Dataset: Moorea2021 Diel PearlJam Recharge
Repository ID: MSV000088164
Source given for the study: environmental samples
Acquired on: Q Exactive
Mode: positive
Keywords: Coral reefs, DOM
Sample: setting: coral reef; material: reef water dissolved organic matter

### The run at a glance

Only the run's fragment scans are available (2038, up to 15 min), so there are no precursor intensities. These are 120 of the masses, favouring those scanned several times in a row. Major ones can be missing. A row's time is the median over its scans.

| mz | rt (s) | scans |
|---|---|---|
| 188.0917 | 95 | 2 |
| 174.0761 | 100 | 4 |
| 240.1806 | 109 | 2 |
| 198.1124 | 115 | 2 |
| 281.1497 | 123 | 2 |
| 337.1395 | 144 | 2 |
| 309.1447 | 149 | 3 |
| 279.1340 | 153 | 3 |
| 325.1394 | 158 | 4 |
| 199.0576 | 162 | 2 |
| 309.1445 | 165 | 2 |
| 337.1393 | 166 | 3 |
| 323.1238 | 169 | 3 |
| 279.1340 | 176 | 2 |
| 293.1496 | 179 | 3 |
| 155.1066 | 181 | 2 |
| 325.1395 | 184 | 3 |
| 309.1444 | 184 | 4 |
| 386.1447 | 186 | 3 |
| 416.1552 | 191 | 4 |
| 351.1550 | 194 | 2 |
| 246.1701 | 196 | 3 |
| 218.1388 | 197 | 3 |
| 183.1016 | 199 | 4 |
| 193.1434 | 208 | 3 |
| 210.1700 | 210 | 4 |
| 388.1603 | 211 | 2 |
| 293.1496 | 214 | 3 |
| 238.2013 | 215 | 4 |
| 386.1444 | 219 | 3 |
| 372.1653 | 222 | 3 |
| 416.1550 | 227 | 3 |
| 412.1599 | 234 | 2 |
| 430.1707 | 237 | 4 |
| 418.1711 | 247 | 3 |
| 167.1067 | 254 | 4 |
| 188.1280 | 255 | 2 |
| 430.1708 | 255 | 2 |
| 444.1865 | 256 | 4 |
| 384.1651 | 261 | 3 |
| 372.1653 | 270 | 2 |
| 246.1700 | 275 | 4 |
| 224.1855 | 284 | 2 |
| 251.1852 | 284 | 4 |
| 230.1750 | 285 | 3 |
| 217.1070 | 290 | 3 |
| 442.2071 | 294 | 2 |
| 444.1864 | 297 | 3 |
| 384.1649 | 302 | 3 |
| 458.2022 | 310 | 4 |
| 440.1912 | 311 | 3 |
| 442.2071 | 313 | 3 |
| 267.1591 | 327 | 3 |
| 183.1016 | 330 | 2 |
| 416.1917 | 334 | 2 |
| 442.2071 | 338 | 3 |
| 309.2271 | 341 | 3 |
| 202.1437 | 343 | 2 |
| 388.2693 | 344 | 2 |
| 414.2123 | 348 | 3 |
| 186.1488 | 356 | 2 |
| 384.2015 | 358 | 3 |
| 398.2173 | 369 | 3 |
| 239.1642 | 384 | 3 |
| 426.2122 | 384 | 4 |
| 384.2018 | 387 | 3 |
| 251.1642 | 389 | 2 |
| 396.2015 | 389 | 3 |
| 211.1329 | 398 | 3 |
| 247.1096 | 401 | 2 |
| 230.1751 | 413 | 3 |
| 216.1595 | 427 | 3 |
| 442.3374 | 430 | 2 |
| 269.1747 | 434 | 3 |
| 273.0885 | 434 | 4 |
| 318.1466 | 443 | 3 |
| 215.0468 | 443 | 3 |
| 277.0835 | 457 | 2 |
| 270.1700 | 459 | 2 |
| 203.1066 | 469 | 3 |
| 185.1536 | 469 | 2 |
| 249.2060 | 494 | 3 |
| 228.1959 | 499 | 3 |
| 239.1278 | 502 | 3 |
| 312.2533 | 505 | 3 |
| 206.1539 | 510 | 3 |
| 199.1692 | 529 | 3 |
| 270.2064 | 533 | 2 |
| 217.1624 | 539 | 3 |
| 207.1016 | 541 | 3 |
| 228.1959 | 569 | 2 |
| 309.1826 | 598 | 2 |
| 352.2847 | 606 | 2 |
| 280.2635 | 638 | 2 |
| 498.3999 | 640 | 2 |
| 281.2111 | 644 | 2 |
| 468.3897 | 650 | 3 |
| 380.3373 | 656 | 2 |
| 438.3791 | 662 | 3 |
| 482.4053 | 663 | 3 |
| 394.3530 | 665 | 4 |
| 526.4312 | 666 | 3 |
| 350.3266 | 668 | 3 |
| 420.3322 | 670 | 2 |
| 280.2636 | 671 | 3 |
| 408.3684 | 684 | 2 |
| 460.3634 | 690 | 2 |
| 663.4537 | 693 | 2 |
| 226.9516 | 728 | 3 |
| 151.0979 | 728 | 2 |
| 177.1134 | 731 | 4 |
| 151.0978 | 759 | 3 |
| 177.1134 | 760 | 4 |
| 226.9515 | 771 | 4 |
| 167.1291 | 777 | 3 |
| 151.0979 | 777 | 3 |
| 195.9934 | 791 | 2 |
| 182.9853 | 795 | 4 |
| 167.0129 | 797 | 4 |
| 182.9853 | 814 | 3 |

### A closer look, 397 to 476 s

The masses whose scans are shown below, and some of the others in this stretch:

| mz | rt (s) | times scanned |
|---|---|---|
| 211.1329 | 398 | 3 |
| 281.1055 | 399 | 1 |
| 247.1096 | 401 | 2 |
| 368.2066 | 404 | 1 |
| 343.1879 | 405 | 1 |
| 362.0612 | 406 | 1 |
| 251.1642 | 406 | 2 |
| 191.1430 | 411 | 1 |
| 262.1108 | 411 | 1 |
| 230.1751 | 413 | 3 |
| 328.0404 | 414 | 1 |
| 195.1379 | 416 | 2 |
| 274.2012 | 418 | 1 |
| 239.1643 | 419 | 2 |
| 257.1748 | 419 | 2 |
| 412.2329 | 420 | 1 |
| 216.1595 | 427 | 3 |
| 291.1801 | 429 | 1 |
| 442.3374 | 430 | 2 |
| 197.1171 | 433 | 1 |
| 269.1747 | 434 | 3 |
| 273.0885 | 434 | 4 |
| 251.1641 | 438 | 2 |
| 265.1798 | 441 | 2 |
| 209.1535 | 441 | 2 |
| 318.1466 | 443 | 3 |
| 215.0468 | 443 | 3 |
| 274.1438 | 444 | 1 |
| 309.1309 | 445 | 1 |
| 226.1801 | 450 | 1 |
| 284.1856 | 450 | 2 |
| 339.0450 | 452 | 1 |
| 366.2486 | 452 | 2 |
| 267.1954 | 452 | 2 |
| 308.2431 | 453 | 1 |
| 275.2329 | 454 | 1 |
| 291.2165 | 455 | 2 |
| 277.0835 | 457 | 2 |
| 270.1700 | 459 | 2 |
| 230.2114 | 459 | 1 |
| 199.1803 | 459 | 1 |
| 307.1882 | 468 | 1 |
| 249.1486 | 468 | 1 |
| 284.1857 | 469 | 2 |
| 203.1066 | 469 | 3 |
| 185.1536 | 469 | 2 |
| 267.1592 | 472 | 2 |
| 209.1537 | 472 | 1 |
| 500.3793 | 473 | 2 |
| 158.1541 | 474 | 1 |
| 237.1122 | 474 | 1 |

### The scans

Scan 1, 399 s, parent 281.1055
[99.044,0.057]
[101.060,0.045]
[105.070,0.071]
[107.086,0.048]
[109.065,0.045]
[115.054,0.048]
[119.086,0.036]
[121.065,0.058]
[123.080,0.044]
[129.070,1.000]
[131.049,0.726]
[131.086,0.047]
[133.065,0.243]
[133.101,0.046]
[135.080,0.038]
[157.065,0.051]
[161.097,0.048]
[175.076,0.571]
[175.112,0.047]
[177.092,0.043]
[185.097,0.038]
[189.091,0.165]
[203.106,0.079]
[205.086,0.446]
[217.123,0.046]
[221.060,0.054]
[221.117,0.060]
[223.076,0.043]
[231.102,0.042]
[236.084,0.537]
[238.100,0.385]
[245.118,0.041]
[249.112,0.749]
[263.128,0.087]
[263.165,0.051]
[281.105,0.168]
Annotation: Ion formula probably C14H18ClN2O2+. This scan alone may not settle the call. Confidence 0.76.
Assigned peaks: 281.105 = C14H18ClN2O2+ precursor; 238.100 = C13H17ClNO+ (HNCO lost); 236.084 = C13H15ClNO+ (CH3NO lost); 217.123 = C14H17O2+ (HClN2 lost); 203.106 = C13H15O2+ (CH3ClN2 lost); 189.091 = C12H13O2+ (C2H5ClN2 lost); 177.092 = C11H13O2+; 175.112 = C12H15O+; 175.076 = C11H11O2+; 161.097 = C11H13O+; 157.065 = C11H9O+; 133.101 = C10H13+; 133.065 = C9H9O+; 131.086 = C10H11+; 131.049 = C9H7O+; 129.070 = C10H9+; 123.080 = C8H11O+; 121.065 = C8H9O+; 115.054 = C9H7+; 109.065 = C7H9O+; 107.086 = C8H11+; 105.070 = C8H9+; 101.060 = C5H9O2+; 99.044 = C5H7O2+

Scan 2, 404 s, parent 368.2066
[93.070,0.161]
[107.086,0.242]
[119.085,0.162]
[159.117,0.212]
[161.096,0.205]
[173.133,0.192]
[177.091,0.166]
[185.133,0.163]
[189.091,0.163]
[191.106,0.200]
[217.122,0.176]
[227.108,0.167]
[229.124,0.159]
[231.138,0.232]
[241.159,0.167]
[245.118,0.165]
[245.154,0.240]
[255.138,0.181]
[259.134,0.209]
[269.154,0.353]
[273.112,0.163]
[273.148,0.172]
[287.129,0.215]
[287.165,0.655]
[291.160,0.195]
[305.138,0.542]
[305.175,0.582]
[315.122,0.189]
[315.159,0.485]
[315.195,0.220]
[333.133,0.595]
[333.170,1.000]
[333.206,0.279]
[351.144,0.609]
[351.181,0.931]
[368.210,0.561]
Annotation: Formula candidates: C19H30NO6+, score 0.85. The first would be C19H26O6 as [M+NH4]+. If C19H30NO6+: assigned ions: 351.181 C19H27O6+, 333.170 C19H25O5+, 315.159 C19H23O4+, 305.175 C18H25O4+, 305.138 C17H21O5+, 291.160 C17H23O4+, 287.165 C18H23O3+, 287.129 C17H19O4+, 273.148 C17H21O3+, 273.112 C16H17O4+, 269.154 C18H21O2+, 259.134 C16H19O3+, 255.138 C17H19O2+, 245.154 C16H21O2+, 241.159 C17H21O+, 231.138 C15H19O2+, 217.122 C14H17O2+, 191.106 C12H15O2+, 189.091 C12H13O2+, 185.133 C14H17+, 177.091 C11H13O2+, 173.133 C13H17+, 161.096 C11H13O+, 159.117 C12H15+, 119.085 C9H11+, 107.086 C8H11+, 93.070 C7H9+. Precursor loses NH3 to 351.181, H2O + NH3 to 333.170.

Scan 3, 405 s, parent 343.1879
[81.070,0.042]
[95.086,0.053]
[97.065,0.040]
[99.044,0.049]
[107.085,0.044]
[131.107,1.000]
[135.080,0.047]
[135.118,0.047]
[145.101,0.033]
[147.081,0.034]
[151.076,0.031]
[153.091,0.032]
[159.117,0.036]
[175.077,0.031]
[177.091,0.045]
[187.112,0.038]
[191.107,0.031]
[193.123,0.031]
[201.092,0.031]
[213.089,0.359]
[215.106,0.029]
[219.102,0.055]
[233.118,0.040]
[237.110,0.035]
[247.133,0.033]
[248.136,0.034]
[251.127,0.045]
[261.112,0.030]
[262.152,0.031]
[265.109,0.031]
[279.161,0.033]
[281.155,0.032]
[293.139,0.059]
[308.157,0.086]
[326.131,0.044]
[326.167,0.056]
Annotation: Formula candidates: C14H32O7P+, score 0.31. Fragments with one fitting formula: 131.107 C7H15O2+, 95.086 C7H11+.

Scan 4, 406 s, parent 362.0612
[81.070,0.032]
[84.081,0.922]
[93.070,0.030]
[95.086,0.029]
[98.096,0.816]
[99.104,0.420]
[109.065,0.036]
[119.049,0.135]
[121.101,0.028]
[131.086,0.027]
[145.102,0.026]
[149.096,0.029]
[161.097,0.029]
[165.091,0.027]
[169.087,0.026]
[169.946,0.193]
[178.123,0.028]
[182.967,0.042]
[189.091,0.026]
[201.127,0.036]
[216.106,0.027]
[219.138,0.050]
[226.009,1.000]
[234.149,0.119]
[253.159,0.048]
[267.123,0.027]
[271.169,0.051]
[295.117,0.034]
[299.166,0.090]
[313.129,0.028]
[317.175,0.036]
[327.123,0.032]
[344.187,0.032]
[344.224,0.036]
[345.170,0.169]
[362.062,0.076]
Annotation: Formula candidates: C18H17ClNO3S+, score 0.35. Fragments with one fitting formula: 98.096 C6H12N+, 84.081 C5H10N+. Commonly read as 84.081 (lysine or pipecolate immonium), though other structures fit.

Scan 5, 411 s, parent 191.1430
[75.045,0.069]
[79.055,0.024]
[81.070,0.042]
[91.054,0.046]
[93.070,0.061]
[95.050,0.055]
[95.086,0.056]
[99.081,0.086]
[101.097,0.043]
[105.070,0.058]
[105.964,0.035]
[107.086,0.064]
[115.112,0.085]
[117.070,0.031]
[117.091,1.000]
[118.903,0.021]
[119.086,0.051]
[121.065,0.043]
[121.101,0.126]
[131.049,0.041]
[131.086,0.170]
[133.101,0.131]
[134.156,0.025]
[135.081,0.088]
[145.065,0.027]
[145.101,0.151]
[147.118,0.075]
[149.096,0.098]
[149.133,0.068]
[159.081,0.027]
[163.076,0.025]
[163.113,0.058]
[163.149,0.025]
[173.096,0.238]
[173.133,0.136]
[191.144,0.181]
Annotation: Ion formula C13H19O+; adduct and structure open. Much of the strong signal is not assigned to this ion.

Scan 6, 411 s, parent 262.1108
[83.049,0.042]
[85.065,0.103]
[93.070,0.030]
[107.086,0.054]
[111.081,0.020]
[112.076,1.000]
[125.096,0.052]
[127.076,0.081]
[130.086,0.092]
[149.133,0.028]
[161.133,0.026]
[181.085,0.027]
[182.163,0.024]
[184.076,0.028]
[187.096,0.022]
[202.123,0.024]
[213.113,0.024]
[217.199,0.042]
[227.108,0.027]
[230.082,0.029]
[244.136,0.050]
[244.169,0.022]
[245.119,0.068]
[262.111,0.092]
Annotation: Ion formula probably C11H20NO4S+. Confidence 0.61.
Assigned peaks: 262.111 = C11H20NO4S+ precursor; 130.086 = C6H12NO2+; 127.076 = C7H11O2+; 125.096 = C8H13O+; 112.076 = C6H10NO+; 107.086 = C8H11+; 85.065 = C5H9O+; 83.049 = C5H7O+

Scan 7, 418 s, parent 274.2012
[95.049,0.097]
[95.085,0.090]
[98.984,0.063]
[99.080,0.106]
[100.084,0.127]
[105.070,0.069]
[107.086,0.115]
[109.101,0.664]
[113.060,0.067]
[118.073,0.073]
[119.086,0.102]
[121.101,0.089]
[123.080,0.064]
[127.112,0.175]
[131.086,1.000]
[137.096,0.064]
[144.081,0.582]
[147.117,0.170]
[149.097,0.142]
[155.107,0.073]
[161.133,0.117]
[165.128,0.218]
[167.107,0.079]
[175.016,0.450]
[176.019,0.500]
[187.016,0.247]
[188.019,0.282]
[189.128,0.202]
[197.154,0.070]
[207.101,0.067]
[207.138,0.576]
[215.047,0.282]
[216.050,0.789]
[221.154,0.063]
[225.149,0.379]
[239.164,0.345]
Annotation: Ion formula probably C14H28NO4+. Confidence 0.84.
Assigned peaks: 239.164 = C14H23O3+ (H2O + NH3 lost); 225.149 = C13H21O3+; 221.154 = C14H21O2+ (2 H2O + NH3 lost); 207.138 = C13H19O2+; 197.154 = C12H21O2+ (C2H7NO2 lost); 189.128 = C13H17O+; 165.128 = C11H17O+; 161.133 = C12H17+; 155.107 = C9H15O2+; 149.097 = C10H13O+; 147.117 = C11H15+; 137.096 = C9H13O+; 131.086 = C10H11+; 127.112 = C8H15O+; 123.080 = C8H11O+; 121.101 = C9H13+; 119.086 = C9H11+; 113.060 = C6H9O2+; 109.101 = C8H13+; 107.086 = C8H11+; 105.070 = C8H9+; 99.080 = C6H11O+; 95.085 = C7H11+; 95.049 = C6H7O+

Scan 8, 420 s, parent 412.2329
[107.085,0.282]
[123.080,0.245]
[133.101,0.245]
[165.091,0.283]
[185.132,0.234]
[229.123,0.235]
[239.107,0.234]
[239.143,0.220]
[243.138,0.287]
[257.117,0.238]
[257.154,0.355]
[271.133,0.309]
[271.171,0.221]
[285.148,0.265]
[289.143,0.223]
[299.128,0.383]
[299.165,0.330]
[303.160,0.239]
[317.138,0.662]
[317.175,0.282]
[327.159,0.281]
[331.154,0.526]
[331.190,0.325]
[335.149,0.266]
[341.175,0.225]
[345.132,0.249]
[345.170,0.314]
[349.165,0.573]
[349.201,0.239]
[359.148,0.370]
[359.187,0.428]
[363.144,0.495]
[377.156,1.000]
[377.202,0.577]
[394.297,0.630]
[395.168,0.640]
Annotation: Ion C21H34NO7+, likely [M+NH4]+ of C21H30O7; structure open. Confidence 0.94.
Assigned peaks: 349.201 = C20H29O5+ (CH5NO2 lost); 349.165 = C19H25O6+; 345.170 = C20H25O5+; 341.175 = C21H25O4+; 335.149 = C18H23O6+; 331.190 = C20H27O4+; 331.154 = C19H23O5+; 327.159 = C20H23O4+; 317.175 = C19H25O4+; 317.138 = C18H21O5+; 303.160 = C18H23O4+; 299.165 = C19H23O3+; 299.128 = C18H19O4+; 285.148 = C18H21O3+; 185.132 = C14H17+; 165.091 = C10H13O2+; 133.101 = C10H13+; 123.080 = C8H11O+; 107.085 = C8H11+

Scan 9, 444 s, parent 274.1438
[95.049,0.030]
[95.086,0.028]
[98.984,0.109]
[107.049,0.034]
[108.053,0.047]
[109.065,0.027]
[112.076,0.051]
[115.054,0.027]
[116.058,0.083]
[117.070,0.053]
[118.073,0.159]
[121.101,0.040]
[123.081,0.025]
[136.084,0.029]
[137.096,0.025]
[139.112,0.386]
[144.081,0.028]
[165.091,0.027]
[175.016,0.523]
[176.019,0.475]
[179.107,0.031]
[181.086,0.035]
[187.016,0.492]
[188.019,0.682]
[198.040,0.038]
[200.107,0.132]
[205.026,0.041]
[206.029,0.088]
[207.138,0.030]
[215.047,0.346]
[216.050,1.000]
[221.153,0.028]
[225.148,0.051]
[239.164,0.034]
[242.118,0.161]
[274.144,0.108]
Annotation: Ion formula probably C16H20NO3+. Much of the strong signal is not assigned to this ion.

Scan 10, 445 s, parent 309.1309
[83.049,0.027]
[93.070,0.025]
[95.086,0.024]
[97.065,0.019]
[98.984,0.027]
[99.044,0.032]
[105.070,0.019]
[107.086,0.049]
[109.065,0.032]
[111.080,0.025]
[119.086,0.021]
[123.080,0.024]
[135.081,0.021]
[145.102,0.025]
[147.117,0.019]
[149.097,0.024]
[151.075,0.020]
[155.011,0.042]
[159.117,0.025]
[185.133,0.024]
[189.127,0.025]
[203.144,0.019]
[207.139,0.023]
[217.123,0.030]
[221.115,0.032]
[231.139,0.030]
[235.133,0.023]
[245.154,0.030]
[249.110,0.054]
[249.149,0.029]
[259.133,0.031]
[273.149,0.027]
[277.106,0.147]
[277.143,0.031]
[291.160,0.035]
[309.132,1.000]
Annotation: Ion formula C14H22NaO6+; adduct and structure open. Confidence 0.96.
Structure candidates for C14H22O6 [M+Na]+, most likely first: (6-acetyloxy-3,6-dimethyl-2,7-dioxooctan-3-yl) acetate, CC(=O)OC(C)(CCC(C)(OC(C)=O)C(C)=O)C(C)=O 19%; COC(=O)C(=CCCCCCOC(C)=O)C(C)C(=O)O (in silico) 3%; something else 78%
Assigned peaks: 309.132 = C14H22NaO6+ precursor; 277.106 = C13H18NaO5+ (CH4O lost); 249.110 = C12H18NaO4+ (C2H4O2 lost); 235.133 = C14H19O3+; 221.115 = C11H18NaO3+ (C3H4O3 lost); 217.123 = C14H17O2+; 207.139 = C13H19O2+; 189.127 = C13H17O+; 159.117 = C12H15+; 151.075 = C9H11O2+; 149.097 = C10H13O+; 147.117 = C11H15+; 145.102 = C11H13+; 135.081 = C9H11O+; 123.080 = C8H11O+; 119.086 = C9H11+; 111.080 = C7H11O+; 109.065 = C7H9O+; 107.086 = C8H11+; 105.070 = C8H9+; 99.044 = C5H7O2+; 97.065 = C6H9O+; 95.086 = C7H11+; 93.070 = C7H9+; 83.049 = C5H7O+

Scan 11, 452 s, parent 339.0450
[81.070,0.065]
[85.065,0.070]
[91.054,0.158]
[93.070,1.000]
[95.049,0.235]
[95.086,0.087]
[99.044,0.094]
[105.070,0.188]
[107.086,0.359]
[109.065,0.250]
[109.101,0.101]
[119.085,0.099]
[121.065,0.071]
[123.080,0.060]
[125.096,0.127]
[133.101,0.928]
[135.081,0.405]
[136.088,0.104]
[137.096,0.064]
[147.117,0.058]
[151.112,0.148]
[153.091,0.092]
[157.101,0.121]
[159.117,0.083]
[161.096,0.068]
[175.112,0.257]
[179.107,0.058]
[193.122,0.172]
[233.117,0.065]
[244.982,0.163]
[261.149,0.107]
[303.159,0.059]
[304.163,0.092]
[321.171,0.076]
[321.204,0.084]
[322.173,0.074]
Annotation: Formula candidates: C13H16BrN4O2+, score 0.17. Fragments with one fitting formula: 137.096 C9H13O+, 135.081 C9H11O+, 133.101 C10H13+, 125.096 C8H13O+, 123.080 C8H11O+, 121.065 C8H9O+, 119.085 C9H11+, 109.101 C8H13+, 109.065 C7H9O+, 107.086 C8H11+, 105.070 C8H9+, 99.044 C5H7O2+, 95.086 C7H11+, 95.049 C6H7O+, 93.070 C7H9+, 91.054 C7H7+, 85.065 C5H9O+, 81.070 C6H9+. Commonly read as 91.054 (benzyl or tropylium), though other structures fit.

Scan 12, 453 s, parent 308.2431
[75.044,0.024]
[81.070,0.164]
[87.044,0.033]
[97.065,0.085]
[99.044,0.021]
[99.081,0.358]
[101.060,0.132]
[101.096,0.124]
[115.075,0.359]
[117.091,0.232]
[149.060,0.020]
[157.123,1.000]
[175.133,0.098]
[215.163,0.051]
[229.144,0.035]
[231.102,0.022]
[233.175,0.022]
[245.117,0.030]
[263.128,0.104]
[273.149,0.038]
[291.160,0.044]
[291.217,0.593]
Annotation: Ion C15H34NO5+, likely [M+NH4]+ of C15H30O5; structure open. Confidence 0.91.
Assigned peaks: 291.217 = C15H31O5+ (NH3 lost); 175.133 = C9H19O3+; 157.123 = C9H17O2+; 117.091 = C6H13O2+; 115.075 = C6H11O2+; 101.096 = C6H13O+; 101.060 = C5H9O2+; 99.081 = C6H11O+; 97.065 = C6H9O+; 81.070 = C6H9+

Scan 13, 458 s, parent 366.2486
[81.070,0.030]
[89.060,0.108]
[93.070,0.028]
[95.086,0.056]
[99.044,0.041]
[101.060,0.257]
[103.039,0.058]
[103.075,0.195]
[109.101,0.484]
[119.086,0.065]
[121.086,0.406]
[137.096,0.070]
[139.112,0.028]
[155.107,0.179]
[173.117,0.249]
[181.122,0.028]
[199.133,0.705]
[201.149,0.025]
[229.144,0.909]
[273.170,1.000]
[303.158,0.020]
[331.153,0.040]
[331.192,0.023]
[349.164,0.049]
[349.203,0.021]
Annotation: Ion C17H36NO7+, likely [M+NH4]+ of C17H32O7; structure open. Confidence 0.95.
Assigned peaks: 273.170 = C14H25O5+; 199.133 = C11H19O3+; 173.117 = C9H17O3+; 155.107 = C9H15O2+; 137.096 = C9H13O+; 121.086 = C5H13O3+; 119.086 = C9H11+; 109.101 = C8H13+; 103.075 = C5H11O2+; 103.039 = C4H7O3+; 101.060 = C5H9O2+; 99.044 = C5H7O2+; 95.086 = C7H11+; 89.060 = C4H9O2+

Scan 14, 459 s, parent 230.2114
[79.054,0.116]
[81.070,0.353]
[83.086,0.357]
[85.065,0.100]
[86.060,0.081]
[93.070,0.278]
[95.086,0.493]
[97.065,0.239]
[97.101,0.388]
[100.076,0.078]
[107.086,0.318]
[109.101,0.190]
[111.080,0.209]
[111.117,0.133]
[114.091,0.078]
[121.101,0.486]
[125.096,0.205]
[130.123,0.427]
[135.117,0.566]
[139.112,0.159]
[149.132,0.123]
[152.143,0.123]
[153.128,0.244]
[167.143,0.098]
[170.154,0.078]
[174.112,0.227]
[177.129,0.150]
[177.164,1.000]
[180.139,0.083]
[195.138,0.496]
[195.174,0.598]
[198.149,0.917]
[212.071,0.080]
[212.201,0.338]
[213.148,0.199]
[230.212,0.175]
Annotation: Ion formula C13H28NO2+; adduct and structure open. Confidence 1.00.
Assigned peaks: 230.212 = C13H28NO2+ precursor; 212.201 = C13H26NO+ (H2O lost); 195.174 = C13H23O+ (H2O + NH3 lost); 177.164 = C13H21+ (2 H2O + NH3 lost); 170.154 = C10H20NO+ (C3H8O lost); 167.143 = C11H19O+; 153.128 = C10H17O+; 152.143 = C10H18N+; 149.132 = C11H17+; 135.117 = C10H15+; 130.123 = C7H16NO+; 125.096 = C8H13O+; 121.101 = C9H13+; 114.091 = C6H12NO+; 111.117 = C8H15+; 111.080 = C7H11O+; 109.101 = C8H13+; 107.086 = C8H11+; 100.076 = C5H10NO+; 97.101 = C7H13+; 97.065 = C6H9O+; 95.086 = C7H11+; 93.070 = C7H9+; 86.060 = C4H8NO+; 85.065 = C5H9O+; 83.086 = C6H11+; 81.070 = C6H9+; 79.054 = C6H7+

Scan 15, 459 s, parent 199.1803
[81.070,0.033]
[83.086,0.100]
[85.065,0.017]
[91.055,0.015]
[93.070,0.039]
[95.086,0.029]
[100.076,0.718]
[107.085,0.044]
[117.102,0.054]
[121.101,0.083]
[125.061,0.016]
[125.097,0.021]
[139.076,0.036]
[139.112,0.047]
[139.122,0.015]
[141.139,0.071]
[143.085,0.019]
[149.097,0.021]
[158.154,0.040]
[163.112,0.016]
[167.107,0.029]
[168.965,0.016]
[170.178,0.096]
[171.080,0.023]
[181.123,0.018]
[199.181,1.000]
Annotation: Ion C11H23N2O+, likely [M+H]+ of C11H22N2O; structure open. Confidence 0.95.
Assigned peaks: 199.181 = C11H23N2O+ precursor; 158.154 = C9H20NO+ (C2H3N lost); 141.139 = C8H17N2+ (C3H6O lost); 139.112 = C9H15O+ (C2H8N2 lost); 121.101 = C9H13+; 117.102 = C5H13N2O+ (C6H10 lost); 107.085 = C8H11+; 100.076 = C5H10NO+ (C6H13N lost); 95.086 = C7H11+; 93.070 = C7H9+; 83.086 = C6H11+; 81.070 = C6H9+

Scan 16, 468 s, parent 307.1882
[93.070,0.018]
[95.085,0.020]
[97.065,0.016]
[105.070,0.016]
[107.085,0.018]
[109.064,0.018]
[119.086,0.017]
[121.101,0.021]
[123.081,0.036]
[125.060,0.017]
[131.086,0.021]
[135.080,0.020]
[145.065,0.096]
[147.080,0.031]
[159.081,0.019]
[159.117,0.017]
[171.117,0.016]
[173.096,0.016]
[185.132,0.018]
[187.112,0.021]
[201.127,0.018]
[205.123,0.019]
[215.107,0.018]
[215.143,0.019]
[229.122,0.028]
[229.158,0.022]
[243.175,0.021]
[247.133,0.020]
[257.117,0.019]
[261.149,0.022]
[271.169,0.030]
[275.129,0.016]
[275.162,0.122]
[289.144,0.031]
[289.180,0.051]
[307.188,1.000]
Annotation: Ion formula C16H28NaO4+; adduct and structure open. This ion alone may not settle the call. Confidence 0.91.
Assigned peaks: 307.188 = C16H28NaO4+ precursor; 275.162 = C15H24NaO3+ (CH4O lost); 229.158 = C16H21O+; 215.143 = C15H19O+; 205.123 = C13H17O2+; 201.127 = C14H17O+; 187.112 = C13H15O+; 185.132 = C14H17+; 171.117 = C13H15+; 159.117 = C12H15+; 159.081 = C11H11O+; 147.080 = C10H11O+; 145.065 = C10H9O+; 135.080 = C9H11O+; 131.086 = C10H11+; 125.060 = C7H9O2+; 123.081 = C8H11O+; 121.101 = C9H13+; 119.086 = C9H11+; 109.064 = C7H9O+; 107.085 = C8H11+; 105.070 = C8H9+; 97.065 = C6H9O+; 95.085 = C7H11+; 93.070 = C7H9+

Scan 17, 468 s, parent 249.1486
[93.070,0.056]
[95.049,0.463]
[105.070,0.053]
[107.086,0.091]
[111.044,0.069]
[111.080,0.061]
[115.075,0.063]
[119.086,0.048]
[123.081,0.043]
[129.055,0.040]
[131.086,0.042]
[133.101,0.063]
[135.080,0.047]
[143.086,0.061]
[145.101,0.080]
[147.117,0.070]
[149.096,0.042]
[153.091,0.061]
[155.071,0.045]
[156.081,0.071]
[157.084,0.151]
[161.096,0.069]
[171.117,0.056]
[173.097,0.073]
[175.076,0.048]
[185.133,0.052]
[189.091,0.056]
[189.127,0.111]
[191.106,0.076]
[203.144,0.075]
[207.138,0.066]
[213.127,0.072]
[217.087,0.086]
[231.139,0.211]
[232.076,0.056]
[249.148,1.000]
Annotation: Ion formula C15H21O3+; adduct and structure open. Confidence 1.00.
Assigned peaks: 249.148 = C15H21O3+ precursor; 231.139 = C15H19O2+ (H2O lost); 213.127 = C15H17O+ (2 H2O lost); 207.138 = C13H19O2+ (C2H2O lost); 203.144 = C14H19O+ (CH2O2 lost); 191.106 = C12H15O2+ (C3H6O lost); 189.127 = C13H17O+ (C2H4O2 lost); 189.091 = C12H13O2+ (C3H8O lost); 185.133 = C14H17+ (CH2O2 + H2O lost); 175.076 = C11H11O2+ (C4H10O lost); 173.097 = C12H13O+ (C3H8O2 lost); 171.117 = C13H15+ (C2H6O3 lost); 161.096 = C11H13O+ (C4H8O2 lost); 155.071 = C8H11O3+ (C7H10 lost); 153.091 = C9H13O2+ (C6H8O lost); 149.096 = C10H13O+; 147.117 = C11H15+; 145.101 = C11H13+; 143.086 = C11H11+; 135.080 = C9H11O+; 133.101 = C10H13+; 131.086 = C10H11+; 129.055 = C6H9O3+; 123.081 = C8H11O+; 119.086 = C9H11+; 115.075 = C6H11O2+; 111.080 = C7H11O+; 111.044 = C6H7O2+; 107.086 = C8H11+; 105.070 = C8H9+; 95.049 = C6H7O+; 93.070 = C7H9+

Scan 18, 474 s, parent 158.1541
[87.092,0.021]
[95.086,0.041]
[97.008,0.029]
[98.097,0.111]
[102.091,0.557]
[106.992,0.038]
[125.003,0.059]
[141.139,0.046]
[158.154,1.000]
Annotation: Ion formula C9H20NO+; adduct and structure open. Confidence 1.00.
Assigned peaks: 158.154 = C9H20NO+ precursor; 102.091 = C5H12NO+ (C4H8 lost); 98.097 = C6H12N+ (C3H8O lost); 95.086 = C7H11+

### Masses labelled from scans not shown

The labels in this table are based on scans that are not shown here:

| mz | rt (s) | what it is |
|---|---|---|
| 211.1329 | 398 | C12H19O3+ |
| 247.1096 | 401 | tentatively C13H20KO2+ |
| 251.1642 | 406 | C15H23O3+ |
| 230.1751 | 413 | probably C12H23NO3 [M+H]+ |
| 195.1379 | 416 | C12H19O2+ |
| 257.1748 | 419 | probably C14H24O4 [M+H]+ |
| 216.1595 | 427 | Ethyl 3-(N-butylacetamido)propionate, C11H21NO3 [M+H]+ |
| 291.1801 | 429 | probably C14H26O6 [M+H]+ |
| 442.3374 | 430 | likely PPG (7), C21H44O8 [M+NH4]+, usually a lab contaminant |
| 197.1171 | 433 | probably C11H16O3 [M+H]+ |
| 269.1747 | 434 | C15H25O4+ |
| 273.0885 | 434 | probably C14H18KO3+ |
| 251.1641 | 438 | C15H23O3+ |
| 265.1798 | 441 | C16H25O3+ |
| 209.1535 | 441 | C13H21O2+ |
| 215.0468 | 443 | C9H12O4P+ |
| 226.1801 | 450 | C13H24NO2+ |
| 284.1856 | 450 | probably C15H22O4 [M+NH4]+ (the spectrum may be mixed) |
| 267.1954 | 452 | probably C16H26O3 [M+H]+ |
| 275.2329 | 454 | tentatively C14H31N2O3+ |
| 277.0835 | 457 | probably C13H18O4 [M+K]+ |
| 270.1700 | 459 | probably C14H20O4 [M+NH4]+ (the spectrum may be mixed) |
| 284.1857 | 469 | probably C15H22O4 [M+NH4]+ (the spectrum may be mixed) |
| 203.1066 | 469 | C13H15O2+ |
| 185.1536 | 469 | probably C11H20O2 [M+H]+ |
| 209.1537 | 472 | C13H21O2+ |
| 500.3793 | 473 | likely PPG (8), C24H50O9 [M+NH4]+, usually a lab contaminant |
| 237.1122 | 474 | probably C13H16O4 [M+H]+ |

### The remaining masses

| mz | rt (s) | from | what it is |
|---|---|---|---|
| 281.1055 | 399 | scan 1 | tentatively C14H18ClN2O2+ |
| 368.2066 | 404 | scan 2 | unlabelled |
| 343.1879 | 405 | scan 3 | unlabelled |
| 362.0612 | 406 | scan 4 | unlabelled |
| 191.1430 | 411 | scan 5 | probably C13H19O+ (the spectrum may be mixed) |
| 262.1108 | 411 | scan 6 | tentatively C11H20NO4S+ |
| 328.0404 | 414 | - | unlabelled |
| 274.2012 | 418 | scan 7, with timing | probably [M+NH4]+ of the molecule that gives 257.1748 (C14H24O4) |
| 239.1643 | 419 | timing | probably [M+H-H2O]+ of the molecule that gives 257.1748 (C14H24O4) |
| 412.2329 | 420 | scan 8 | probably C21H30O7 [M+NH4]+ |
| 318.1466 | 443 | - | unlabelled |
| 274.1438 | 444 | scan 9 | tentatively C16H20NO3+ (the spectrum may be mixed) |
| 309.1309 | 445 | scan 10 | C14H22NaO6+ |
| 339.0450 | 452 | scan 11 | unlabelled |
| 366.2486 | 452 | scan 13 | probably C17H32O7 [M+NH4]+ |
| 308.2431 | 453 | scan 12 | probably C15H30O5 [M+NH4]+ |
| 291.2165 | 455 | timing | probably [M+H]+ of the molecule that gives 308.2431 (C15H30O5) |
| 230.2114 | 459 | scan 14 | C13H28NO2+ |
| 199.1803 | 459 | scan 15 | probably C11H22N2O [M+H]+ |
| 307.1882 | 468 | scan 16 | probably C16H28NaO4+ |
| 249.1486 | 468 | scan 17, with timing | probably [M+H-H2O]+ of the molecule that gives 284.1857 (C15H22O4) |
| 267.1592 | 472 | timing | probably [M+H]+ of the molecule that gives 284.1857 (C15H22O4) |
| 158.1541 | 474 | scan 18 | C9H20NO+ |

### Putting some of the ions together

- At 419 s, 3 masses probably come from one molecule, C14H24O4: 257.1748 [M+H]+, 274.2012 [M+NH4]+ and 239.1643 [M+H-H2O]+.
- At 453 s, 2 masses probably come from one molecule, C15H30O5: 308.2431 [M+NH4]+ and 291.2165 [M+H]+.
- At 469 s, 3 masses probably come from one molecule, C15H22O4: 284.1857 [M+NH4]+, 267.1592 [M+H]+ and 249.1486 [M+H-H2O]+.